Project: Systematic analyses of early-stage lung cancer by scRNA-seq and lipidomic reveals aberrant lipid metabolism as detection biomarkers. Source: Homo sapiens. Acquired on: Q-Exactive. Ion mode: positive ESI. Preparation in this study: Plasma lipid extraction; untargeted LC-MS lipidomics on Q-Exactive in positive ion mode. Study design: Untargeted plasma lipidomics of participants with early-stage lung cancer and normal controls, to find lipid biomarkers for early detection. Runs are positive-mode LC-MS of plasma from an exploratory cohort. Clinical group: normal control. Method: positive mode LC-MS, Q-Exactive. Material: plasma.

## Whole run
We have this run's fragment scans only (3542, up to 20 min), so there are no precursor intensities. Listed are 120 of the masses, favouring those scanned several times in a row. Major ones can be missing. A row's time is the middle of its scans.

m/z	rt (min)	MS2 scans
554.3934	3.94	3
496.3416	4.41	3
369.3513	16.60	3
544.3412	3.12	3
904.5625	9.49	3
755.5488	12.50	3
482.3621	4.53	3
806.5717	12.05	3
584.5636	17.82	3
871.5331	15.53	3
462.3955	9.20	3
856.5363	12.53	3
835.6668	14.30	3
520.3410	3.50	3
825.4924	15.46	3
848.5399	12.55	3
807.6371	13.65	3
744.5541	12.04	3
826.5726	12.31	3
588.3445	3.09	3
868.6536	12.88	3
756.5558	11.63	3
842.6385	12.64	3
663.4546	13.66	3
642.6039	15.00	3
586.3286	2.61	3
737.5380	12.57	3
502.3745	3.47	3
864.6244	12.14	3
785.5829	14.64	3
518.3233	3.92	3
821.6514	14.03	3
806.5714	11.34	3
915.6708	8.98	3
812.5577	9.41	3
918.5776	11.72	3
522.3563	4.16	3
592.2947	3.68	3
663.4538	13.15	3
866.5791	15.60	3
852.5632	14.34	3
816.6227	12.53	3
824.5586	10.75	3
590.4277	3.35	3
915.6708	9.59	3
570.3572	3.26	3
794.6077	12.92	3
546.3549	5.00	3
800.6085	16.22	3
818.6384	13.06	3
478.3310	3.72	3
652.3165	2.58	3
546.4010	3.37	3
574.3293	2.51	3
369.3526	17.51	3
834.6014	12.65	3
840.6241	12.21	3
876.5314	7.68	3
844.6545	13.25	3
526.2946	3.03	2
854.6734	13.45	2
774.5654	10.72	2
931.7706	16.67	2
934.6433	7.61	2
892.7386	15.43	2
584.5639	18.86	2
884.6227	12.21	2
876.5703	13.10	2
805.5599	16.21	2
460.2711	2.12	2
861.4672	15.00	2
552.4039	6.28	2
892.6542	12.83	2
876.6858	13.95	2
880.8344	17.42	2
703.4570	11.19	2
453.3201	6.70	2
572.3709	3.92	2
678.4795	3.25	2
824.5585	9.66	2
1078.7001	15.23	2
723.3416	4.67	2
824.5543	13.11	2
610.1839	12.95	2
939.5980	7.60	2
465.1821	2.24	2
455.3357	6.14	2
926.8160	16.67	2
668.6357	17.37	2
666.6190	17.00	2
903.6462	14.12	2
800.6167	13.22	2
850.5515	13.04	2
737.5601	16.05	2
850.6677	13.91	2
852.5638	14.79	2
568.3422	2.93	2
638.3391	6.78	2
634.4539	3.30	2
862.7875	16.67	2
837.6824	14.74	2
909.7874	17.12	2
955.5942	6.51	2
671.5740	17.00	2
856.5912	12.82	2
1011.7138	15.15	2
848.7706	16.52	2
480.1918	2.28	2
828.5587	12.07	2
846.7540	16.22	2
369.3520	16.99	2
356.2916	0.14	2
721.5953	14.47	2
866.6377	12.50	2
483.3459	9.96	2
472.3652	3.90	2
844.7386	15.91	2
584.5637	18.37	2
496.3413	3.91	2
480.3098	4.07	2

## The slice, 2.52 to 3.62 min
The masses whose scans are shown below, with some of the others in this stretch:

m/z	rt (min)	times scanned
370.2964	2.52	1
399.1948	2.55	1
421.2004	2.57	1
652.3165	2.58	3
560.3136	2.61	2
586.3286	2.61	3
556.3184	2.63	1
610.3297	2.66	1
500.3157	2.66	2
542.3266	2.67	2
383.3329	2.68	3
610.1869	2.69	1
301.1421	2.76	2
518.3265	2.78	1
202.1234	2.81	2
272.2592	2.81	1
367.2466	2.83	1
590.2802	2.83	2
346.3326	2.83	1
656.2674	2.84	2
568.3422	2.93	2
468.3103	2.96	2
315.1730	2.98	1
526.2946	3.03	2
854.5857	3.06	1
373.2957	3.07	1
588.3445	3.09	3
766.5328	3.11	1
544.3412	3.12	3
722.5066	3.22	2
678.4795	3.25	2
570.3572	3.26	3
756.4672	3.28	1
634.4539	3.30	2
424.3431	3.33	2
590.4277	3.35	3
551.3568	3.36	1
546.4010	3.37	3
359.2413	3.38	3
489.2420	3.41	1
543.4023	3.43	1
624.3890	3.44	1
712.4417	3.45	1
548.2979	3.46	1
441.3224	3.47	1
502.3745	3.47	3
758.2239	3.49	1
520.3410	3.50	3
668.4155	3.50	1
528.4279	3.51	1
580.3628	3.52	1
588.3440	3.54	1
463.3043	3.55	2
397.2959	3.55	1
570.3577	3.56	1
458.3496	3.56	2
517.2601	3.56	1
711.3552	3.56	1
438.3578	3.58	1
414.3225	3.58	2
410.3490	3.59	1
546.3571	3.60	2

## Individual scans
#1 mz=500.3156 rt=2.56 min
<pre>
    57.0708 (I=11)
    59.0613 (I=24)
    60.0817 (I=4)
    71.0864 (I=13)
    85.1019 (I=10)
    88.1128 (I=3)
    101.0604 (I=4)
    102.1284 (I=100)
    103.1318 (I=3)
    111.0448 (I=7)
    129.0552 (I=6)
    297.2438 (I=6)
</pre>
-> By mass alone: 102.1284 C6H16N+, 85.1019 C6H13+, 71.0864 C5H11+, 59.0613 C2H7N2+, 57.0708 C4H9+.

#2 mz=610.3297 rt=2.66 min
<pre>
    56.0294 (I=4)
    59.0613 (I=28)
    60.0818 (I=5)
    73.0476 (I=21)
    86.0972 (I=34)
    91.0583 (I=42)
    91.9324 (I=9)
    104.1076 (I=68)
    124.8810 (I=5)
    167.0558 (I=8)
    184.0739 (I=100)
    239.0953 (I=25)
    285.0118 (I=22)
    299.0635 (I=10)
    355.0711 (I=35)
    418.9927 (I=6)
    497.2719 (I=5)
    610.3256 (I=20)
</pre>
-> By mass alone: 104.1076 C5H14NO+, 86.0972 C5H12N+, 60.0818 C3H10N+, 59.0613 C2H7N2+. Commonly read as 104.1076 (choline), though other structures fit.

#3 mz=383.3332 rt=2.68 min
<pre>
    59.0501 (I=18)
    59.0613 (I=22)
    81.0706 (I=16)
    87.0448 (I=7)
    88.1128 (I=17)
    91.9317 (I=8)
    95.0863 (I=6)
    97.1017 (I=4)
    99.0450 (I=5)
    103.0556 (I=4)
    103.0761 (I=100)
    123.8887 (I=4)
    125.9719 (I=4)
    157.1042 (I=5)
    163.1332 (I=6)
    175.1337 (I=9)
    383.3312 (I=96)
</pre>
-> Best ion formula, uncertain: C27H43O+. This spectrum alone may not be enough to confirm it. Much of the strong signal is not assigned to this ion.

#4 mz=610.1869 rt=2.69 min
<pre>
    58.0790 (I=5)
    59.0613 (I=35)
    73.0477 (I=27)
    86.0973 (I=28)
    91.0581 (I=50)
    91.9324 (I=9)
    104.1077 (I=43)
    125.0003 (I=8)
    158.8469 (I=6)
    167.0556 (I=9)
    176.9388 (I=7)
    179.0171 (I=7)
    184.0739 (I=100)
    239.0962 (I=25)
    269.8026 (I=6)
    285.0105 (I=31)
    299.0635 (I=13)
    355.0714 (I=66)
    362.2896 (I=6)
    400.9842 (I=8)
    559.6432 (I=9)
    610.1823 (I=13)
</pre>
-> Likely siloxane background ion. A better scan would help confirm this. Confidence 0.93.

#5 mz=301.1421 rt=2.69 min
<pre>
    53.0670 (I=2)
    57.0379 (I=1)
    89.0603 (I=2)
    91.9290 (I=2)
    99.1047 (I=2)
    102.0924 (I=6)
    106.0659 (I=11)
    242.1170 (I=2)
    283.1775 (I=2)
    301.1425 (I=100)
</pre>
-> By mass alone: 106.0659 C7H8N+, 102.0924 C5H12NO+, 89.0603 C4H9O2+. Commonly read as 89.0603 (polyethylene glycol unit), though other structures fit.

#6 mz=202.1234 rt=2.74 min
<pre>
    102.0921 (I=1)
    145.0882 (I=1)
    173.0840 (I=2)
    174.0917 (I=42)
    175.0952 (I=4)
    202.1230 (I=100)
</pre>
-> [M+H]+ of C13H15NO; best candidate, uncertain: 6-ethoxy-2,4-dimethylquinoline, CCOc1ccc2nc(C)cc(C)c2c1. Confidence 0.67.
Fragment ions:
- 174.0917 = C11H12NO+ loss of C2H4
- 202.1230 = C13H16NO+ (precursor)
Ranked candidates for C13H15NO [M+H]+:
- 6-ethoxy-2,4-dimethylquinoline, CCOc1ccc2nc(C)cc(C)c2c1: 0.67
- none of these: 0.33

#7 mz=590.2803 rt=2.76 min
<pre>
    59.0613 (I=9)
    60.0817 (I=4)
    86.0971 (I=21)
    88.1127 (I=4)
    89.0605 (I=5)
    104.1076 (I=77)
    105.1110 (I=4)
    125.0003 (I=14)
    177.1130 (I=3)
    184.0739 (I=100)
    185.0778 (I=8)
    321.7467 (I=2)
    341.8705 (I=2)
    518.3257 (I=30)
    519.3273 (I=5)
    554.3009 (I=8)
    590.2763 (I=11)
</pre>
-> Tentative formulas, best first: C32H45KN3O3S+ 0.59. The first would be C32H45N3O3S as [M+K]+. If C32H45KN3O3S+: peaks explained: 125.0003 C4H6KO2+, 104.1076 C5H14NO+, 86.0971 C5H12N+, 59.0613 C2H7N2+.

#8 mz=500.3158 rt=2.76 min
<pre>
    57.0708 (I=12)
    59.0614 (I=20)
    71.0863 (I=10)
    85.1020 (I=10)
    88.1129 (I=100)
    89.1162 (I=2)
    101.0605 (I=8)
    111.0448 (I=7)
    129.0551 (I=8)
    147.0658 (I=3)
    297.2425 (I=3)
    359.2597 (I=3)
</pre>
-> Best ion formula, uncertain: C26H47NO6P+. Another ion of the same compound would help confirm this. Confidence 0.63.
Fragment ions:
- 57.0708 = C4H9+
- 71.0863 = C5H11+
- 85.1020 = C6H13+
- 88.1129 = C5H14N+
- 101.0605 = C5H9O2+
- 111.0448 = C6H7O2+
- 129.0551 = C6H9O3+

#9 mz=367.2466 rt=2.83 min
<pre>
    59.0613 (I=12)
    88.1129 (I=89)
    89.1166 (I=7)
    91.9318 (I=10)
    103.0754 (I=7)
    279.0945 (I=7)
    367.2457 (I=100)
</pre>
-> Ion formula C19H36NaO5+; adduct and structure open. Another ion of the same compound would help confirm this. Much of the strong signal is not assigned to this ion.

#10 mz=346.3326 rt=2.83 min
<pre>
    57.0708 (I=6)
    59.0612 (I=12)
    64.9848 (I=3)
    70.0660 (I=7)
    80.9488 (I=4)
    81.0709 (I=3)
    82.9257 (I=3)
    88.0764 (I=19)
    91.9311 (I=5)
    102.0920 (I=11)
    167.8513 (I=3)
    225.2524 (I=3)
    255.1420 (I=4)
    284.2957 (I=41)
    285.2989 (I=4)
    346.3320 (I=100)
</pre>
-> [M+H]+ of C20H43NO3; a weak lead is 2-[2-(2-hydroxyethoxy)ethyl-tetradecylamino]ethanol, CCCCCCCCCCCCCCN(CCO)CCOCCO or something close to it. Confidence 0.50.
Fragment ions:
- 57.0708 = C4H9+
- 70.0660 = C4H8N+
- 81.0709 = C6H9+
- 88.0764 = C4H10NO+
- 102.0920 = C5H12NO+
- 284.2957 = C18H38NO+ loss of C2H6O2
- 346.3320 = C20H44NO3+ (precursor)

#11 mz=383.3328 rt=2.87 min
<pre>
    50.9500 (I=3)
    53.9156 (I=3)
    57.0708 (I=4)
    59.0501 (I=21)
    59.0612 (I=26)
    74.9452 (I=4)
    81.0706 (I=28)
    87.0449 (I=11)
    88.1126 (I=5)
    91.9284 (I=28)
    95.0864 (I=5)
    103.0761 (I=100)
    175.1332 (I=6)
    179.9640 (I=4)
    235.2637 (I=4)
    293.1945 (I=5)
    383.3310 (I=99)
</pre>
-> Best ion formula, uncertain: C27H43O+. This spectrum alone may not be enough to confirm it. Much of the strong signal is not assigned to this ion.

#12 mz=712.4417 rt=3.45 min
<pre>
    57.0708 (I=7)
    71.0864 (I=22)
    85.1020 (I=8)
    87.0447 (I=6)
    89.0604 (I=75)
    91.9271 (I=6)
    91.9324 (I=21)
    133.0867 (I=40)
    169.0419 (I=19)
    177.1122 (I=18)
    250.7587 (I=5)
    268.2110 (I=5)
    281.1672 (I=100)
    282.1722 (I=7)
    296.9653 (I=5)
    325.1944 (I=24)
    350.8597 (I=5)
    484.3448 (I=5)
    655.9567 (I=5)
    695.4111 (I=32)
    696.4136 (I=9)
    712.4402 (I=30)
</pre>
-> By mass alone: 89.0604 C4H9O2+, 87.0447 C4H7O2+, 85.1020 C6H13+, 71.0864 C5H11+, 57.0708 C4H9+. Commonly read as 89.0604 (polyethylene glycol unit), though other structures fit.

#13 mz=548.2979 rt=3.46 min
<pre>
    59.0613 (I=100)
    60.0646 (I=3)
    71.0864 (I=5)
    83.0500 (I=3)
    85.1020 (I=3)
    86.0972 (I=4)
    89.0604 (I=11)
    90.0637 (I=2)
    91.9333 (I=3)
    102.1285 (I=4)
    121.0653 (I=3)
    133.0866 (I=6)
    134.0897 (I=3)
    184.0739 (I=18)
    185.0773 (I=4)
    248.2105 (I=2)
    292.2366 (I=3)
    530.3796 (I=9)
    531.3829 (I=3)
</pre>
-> By mass alone: 89.0604 C4H9O2+, 71.0864 C5H11+, 59.0613 C2H7N2+.

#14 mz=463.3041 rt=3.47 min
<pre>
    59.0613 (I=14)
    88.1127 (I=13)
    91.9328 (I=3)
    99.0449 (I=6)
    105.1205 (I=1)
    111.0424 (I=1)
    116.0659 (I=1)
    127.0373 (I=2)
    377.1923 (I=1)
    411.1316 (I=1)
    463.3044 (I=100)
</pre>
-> Ion formula C25H44NaO6+; adduct and structure open. Another ion of the same compound would help confirm this.

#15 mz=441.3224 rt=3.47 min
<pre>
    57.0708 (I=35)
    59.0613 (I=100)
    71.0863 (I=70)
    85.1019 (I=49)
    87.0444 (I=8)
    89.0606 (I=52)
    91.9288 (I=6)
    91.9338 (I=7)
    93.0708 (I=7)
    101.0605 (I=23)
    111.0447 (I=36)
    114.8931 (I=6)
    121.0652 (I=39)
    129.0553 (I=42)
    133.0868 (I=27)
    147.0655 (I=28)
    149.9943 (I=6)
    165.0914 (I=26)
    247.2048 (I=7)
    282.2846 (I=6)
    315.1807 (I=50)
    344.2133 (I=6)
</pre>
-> Ion formula C25H45O6+; adduct and structure open. Confidence 0.99. Class: Benzene and substituted derivatives.
Fragment ions:
- 57.0708 = C4H9+
- 71.0863 = C5H11+
- 85.1019 = C6H13+
- 87.0444 = C4H7O2+
- 93.0708 = C7H9+
- 101.0605 = C5H9O2+
- 111.0447 = C6H7O2+
- 121.0652 = C8H9O+
- 129.0553 = C6H9O3+
- 147.0655 = C6H11O4+
- 165.0914 = C10H13O2+
- 315.1807 = C16H27O6+ loss of C9H18

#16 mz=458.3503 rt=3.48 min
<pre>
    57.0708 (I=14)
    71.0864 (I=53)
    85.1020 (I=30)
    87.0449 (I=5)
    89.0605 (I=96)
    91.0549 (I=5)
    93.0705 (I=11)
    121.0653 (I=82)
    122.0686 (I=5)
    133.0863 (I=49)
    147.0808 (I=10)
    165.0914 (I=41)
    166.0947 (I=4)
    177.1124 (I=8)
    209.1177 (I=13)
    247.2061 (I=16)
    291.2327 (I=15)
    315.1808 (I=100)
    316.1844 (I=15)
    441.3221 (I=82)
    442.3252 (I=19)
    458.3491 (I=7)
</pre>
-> C25H48NO6+; most likely C25H44O6 as [M+NH4]+. No structure assigned. Confidence 0.98. Class: Benzene and substituted derivatives.
Fragment ions:
- 57.0708 = C4H9+
- 71.0864 = C5H11+
- 85.1020 = C6H13+
- 87.0449 = C4H7O2+
- 91.0549 = C7H7+
- 93.0705 = C7H9+
- 121.0653 = C8H9O+
- 147.0808 = C10H11O+
- 165.0914 = C10H13O2+
- 209.1177 = C12H17O3+
- 247.2061 = C17H27O+
- 315.1808 = C16H27O6+ loss of C9H21N
- 441.3221 = C25H45O6+ loss of NH3
- 458.3491 = C25H48NO6+ (precursor)
Ranked candidates for C25H44O6 [M+NH4]+:
- CCCCCCC(C)(C)c1ccc(OCCOCCOCCOCCOCCO)cc1: 0.28
- CCCCCCCCCc1ccc(OCCOCCOCCOCCOCCO)cc1: 0.14
- none of these: 0.58

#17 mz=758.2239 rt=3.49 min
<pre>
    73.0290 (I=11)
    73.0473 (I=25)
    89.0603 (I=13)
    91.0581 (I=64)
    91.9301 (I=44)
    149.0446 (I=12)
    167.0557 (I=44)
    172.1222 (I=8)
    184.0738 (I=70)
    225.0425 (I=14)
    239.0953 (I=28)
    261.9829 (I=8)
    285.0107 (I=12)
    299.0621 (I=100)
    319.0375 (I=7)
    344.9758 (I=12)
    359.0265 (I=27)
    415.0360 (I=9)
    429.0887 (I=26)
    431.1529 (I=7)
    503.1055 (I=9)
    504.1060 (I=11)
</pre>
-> Likely siloxane background ion. Confidence 0.95.

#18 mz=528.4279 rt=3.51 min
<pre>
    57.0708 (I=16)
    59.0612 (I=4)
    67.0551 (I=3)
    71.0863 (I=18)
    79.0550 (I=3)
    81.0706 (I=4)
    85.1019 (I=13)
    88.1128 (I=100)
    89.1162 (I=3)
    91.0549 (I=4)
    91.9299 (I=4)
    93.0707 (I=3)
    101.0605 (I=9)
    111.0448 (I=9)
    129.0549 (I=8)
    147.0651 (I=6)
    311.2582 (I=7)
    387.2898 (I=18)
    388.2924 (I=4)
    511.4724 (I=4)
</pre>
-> Best ion formula, uncertain: C30H58NO6+. This spectrum alone may not be enough to confirm it. Confidence 0.51.
Fragment ions:
- 57.0708 = C4H9+
- 71.0863 = C5H11+
- 85.1019 = C6H13+
- 91.0549 = C7H7+
- 101.0605 = C5H9O2+
- 111.0448 = C6H7O2+
- 129.0549 = C6H9O3+
- 147.0651 = C6H11O4+
- 311.2582 = C19H35O3+

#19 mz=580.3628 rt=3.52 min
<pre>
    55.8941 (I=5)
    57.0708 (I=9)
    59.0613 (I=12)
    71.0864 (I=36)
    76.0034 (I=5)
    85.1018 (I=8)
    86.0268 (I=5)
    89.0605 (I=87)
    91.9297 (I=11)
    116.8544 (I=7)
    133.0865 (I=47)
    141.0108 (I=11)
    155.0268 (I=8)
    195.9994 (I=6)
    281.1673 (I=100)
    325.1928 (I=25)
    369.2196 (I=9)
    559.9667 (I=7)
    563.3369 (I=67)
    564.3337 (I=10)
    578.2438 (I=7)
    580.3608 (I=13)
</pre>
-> Best ion formula, uncertain: C29H55ClNO8+. Confidence 0.64.
Fragment ions:
- 57.0708 = C4H9+
- 71.0864 = C5H11+
- 85.1018 = C6H13+
- 141.0108 = C7H6ClO+
- 155.0268 = C8H8ClO+
- 281.1673 = C17H26ClO+
- 563.3369 = C29H52ClO8+ loss of NH3
- 564.3337 = C28H51ClNO8+ loss of CH4
- 580.3608 = C29H55ClNO8+ (precursor)
Ranked candidates for C29H51ClO8 [M+NH4]+:
- CCCCCCCCCc1ccc(OCCOCCOCCOCCOCCOCCOCCO)c(Cl)c1 (in silico): 0.18
- none of these: 0.82

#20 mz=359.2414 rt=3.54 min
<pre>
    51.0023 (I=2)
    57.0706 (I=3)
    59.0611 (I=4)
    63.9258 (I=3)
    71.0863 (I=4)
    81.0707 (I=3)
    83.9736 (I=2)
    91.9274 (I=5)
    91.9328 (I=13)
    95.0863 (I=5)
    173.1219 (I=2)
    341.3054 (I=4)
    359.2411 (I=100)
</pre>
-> Ion formula C17H36NaO6+; adduct and structure open. Another ion of the same compound would help confirm this.

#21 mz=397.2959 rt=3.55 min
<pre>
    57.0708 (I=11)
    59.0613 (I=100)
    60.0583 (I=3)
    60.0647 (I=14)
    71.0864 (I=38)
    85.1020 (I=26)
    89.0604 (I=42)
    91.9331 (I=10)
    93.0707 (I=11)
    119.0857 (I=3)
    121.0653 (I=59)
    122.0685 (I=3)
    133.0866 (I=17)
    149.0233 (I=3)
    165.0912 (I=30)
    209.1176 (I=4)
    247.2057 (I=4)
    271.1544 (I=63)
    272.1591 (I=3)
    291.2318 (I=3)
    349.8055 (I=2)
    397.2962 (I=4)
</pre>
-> Ion formula C23H41O5+; adduct and structure open. Confidence 1.00.
Fragment ions:
- 57.0708 = C4H9+
- 71.0864 = C5H11+
- 85.1020 = C6H13+
- 93.0707 = C7H9+
- 121.0653 = C8H9O+
- 165.0912 = C10H13O2+
- 271.1544 = C14H23O5+ loss of C9H18
- 397.2962 = C23H41O5+ (precursor)

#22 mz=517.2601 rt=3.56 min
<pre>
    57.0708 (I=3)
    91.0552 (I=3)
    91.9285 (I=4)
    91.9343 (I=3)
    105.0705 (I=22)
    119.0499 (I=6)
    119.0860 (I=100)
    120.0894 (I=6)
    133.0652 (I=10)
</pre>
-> Best ion formula, uncertain: C32H37O6+. Another ion of the same compound would help confirm this. Confidence 0.62.
Fragment ions:
- 105.0705 = C8H9+
- 119.0499 = C8H7O+
- 119.0860 = C9H11+
- 133.0652 = C9H9O+

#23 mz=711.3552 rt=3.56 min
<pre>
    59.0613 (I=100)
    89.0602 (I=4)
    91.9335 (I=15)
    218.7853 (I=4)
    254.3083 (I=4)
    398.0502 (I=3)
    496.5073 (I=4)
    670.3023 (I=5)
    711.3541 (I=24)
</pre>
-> Best ion formula, uncertain: C35H57N2O9P2+. Another ion of the same compound would help confirm this. Confidence 0.57.
Fragment ions:
- 59.0613 = C2H7N2+
- 711.3541 = C35H57N2O9P2+ (precursor)

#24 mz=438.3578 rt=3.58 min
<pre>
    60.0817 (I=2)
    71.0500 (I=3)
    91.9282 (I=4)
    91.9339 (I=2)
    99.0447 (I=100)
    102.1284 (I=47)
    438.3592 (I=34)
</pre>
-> [M]+ of C26H48NO4; a weak lead is CCCCCC=CCC=CCCCCCCCC(=O)OC(CC[N+](C)(C)C)CC(=O)O or something close to it. Confidence 0.54.
Fragment ions:
- 99.0447 = C5H7O2+
- 102.1284 = C6H16N+
- 438.3592 = C26H48NO4+ (precursor)

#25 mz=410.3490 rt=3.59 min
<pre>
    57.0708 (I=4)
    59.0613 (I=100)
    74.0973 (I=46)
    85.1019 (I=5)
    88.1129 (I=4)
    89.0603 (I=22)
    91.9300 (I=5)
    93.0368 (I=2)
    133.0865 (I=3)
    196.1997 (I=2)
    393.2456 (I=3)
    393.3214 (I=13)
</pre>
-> Ion formula C21H48NO6+; adduct and structure open. Much of the strong signal is not assigned to this ion.

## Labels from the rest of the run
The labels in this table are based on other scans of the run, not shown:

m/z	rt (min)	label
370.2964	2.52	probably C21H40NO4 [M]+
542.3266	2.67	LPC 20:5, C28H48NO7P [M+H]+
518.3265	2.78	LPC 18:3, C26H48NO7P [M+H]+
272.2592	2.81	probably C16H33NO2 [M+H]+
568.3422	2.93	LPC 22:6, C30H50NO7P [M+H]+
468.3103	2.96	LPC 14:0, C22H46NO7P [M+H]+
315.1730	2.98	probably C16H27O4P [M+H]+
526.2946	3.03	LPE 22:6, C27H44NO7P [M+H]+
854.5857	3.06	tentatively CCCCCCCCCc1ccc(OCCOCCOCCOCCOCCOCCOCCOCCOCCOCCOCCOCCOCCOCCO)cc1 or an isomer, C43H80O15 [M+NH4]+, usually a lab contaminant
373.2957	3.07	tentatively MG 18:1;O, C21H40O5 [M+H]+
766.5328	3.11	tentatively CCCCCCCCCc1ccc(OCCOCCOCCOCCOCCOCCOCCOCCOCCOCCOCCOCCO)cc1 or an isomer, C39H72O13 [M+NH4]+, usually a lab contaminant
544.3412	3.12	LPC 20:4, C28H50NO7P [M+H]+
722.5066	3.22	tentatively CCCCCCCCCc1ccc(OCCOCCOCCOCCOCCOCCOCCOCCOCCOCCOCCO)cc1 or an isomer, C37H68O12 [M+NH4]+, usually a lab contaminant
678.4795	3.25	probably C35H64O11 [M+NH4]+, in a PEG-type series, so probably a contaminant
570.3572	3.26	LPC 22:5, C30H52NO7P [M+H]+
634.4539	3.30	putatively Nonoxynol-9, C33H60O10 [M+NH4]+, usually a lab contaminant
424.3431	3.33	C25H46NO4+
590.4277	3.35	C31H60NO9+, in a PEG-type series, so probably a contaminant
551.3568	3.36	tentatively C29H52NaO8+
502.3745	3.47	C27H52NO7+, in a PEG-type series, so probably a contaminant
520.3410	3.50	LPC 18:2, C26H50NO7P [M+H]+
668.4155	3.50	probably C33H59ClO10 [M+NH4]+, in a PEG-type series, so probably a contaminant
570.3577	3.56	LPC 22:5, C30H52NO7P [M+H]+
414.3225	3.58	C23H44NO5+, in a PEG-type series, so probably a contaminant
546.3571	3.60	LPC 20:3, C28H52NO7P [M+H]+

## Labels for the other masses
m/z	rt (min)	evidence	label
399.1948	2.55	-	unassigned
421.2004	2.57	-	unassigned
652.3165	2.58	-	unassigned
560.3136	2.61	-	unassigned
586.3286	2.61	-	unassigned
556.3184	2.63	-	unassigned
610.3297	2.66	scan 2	unassigned
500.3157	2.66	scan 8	tentatively C26H47NO6P+
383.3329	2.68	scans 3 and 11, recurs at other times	tentatively C27H43O+ (the spectrum may be mixed) (perhaps background, or a peak's tail)
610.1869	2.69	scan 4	probably a siloxane background ion
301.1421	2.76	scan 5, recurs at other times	unassigned (perhaps background, or a peak's tail)
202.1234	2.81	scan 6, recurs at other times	tentatively 6-ethoxy-2,4-dimethylquinoline, C13H15NO [M+H]+ (perhaps background, or a peak's tail)
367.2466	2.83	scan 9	probably C19H36NaO5+ (the spectrum may be mixed)
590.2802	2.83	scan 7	unassigned
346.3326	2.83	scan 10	tentatively 2-[2-(2-hydroxyethoxy)ethyl-tetradecylamino]ethanol or an isomer, C20H43NO3 [M+H]+, usually a lab contaminant
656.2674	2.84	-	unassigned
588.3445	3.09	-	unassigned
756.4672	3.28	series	probably a PEG-type polymer or detergent, in a series 44.026 Da apart in neutral mass
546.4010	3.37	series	probably a PEG-type polymer or detergent, in a series 44.026 Da apart in neutral mass
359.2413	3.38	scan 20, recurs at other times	probably C17H36NaO6+ (perhaps background, or a peak's tail)
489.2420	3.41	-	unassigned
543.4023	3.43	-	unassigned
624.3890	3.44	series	probably a PEG-type polymer or detergent, in a series 44.026 Da apart in neutral mass
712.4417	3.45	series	probably a PEG-type polymer or detergent, in a series 44.026 Da apart in neutral mass
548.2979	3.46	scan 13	unassigned
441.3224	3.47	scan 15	C25H45O6+
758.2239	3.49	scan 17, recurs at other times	probably a siloxane background ion (perhaps background, or a peak's tail)
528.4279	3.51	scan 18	tentatively C30H58NO6+
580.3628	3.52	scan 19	tentatively C29H55ClNO8+, in a PEG-type series, so probably a contaminant
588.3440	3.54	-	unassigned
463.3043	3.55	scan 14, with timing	probably [M+Na]+ of the molecule that gives 458.3496 (C25H44O6), in a PEG-type series, so probably a contaminant
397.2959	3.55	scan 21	C23H41O5+
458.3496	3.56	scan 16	probably C25H44O6 [M+NH4]+, in a PEG-type series, so probably a contaminant
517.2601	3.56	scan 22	tentatively C32H37O6+
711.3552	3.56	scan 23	tentatively C35H57N2O9P2+
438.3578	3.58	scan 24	tentatively CCCCCC=CCC=CCCCCCCCC(=O)OC(CC[N+](C)(C)C)CC(=O)O or an isomer, C26H48NO4 [M]+
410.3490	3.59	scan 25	probably C21H48NO6+ (the spectrum may be mixed)

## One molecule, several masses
- At 3.56 min, 2 masses probably come from one molecule, C25H44O6, in a PEG-type series, so probably a contaminant: 458.3496 [M+NH4]+ and 463.3043 [M+Na]+.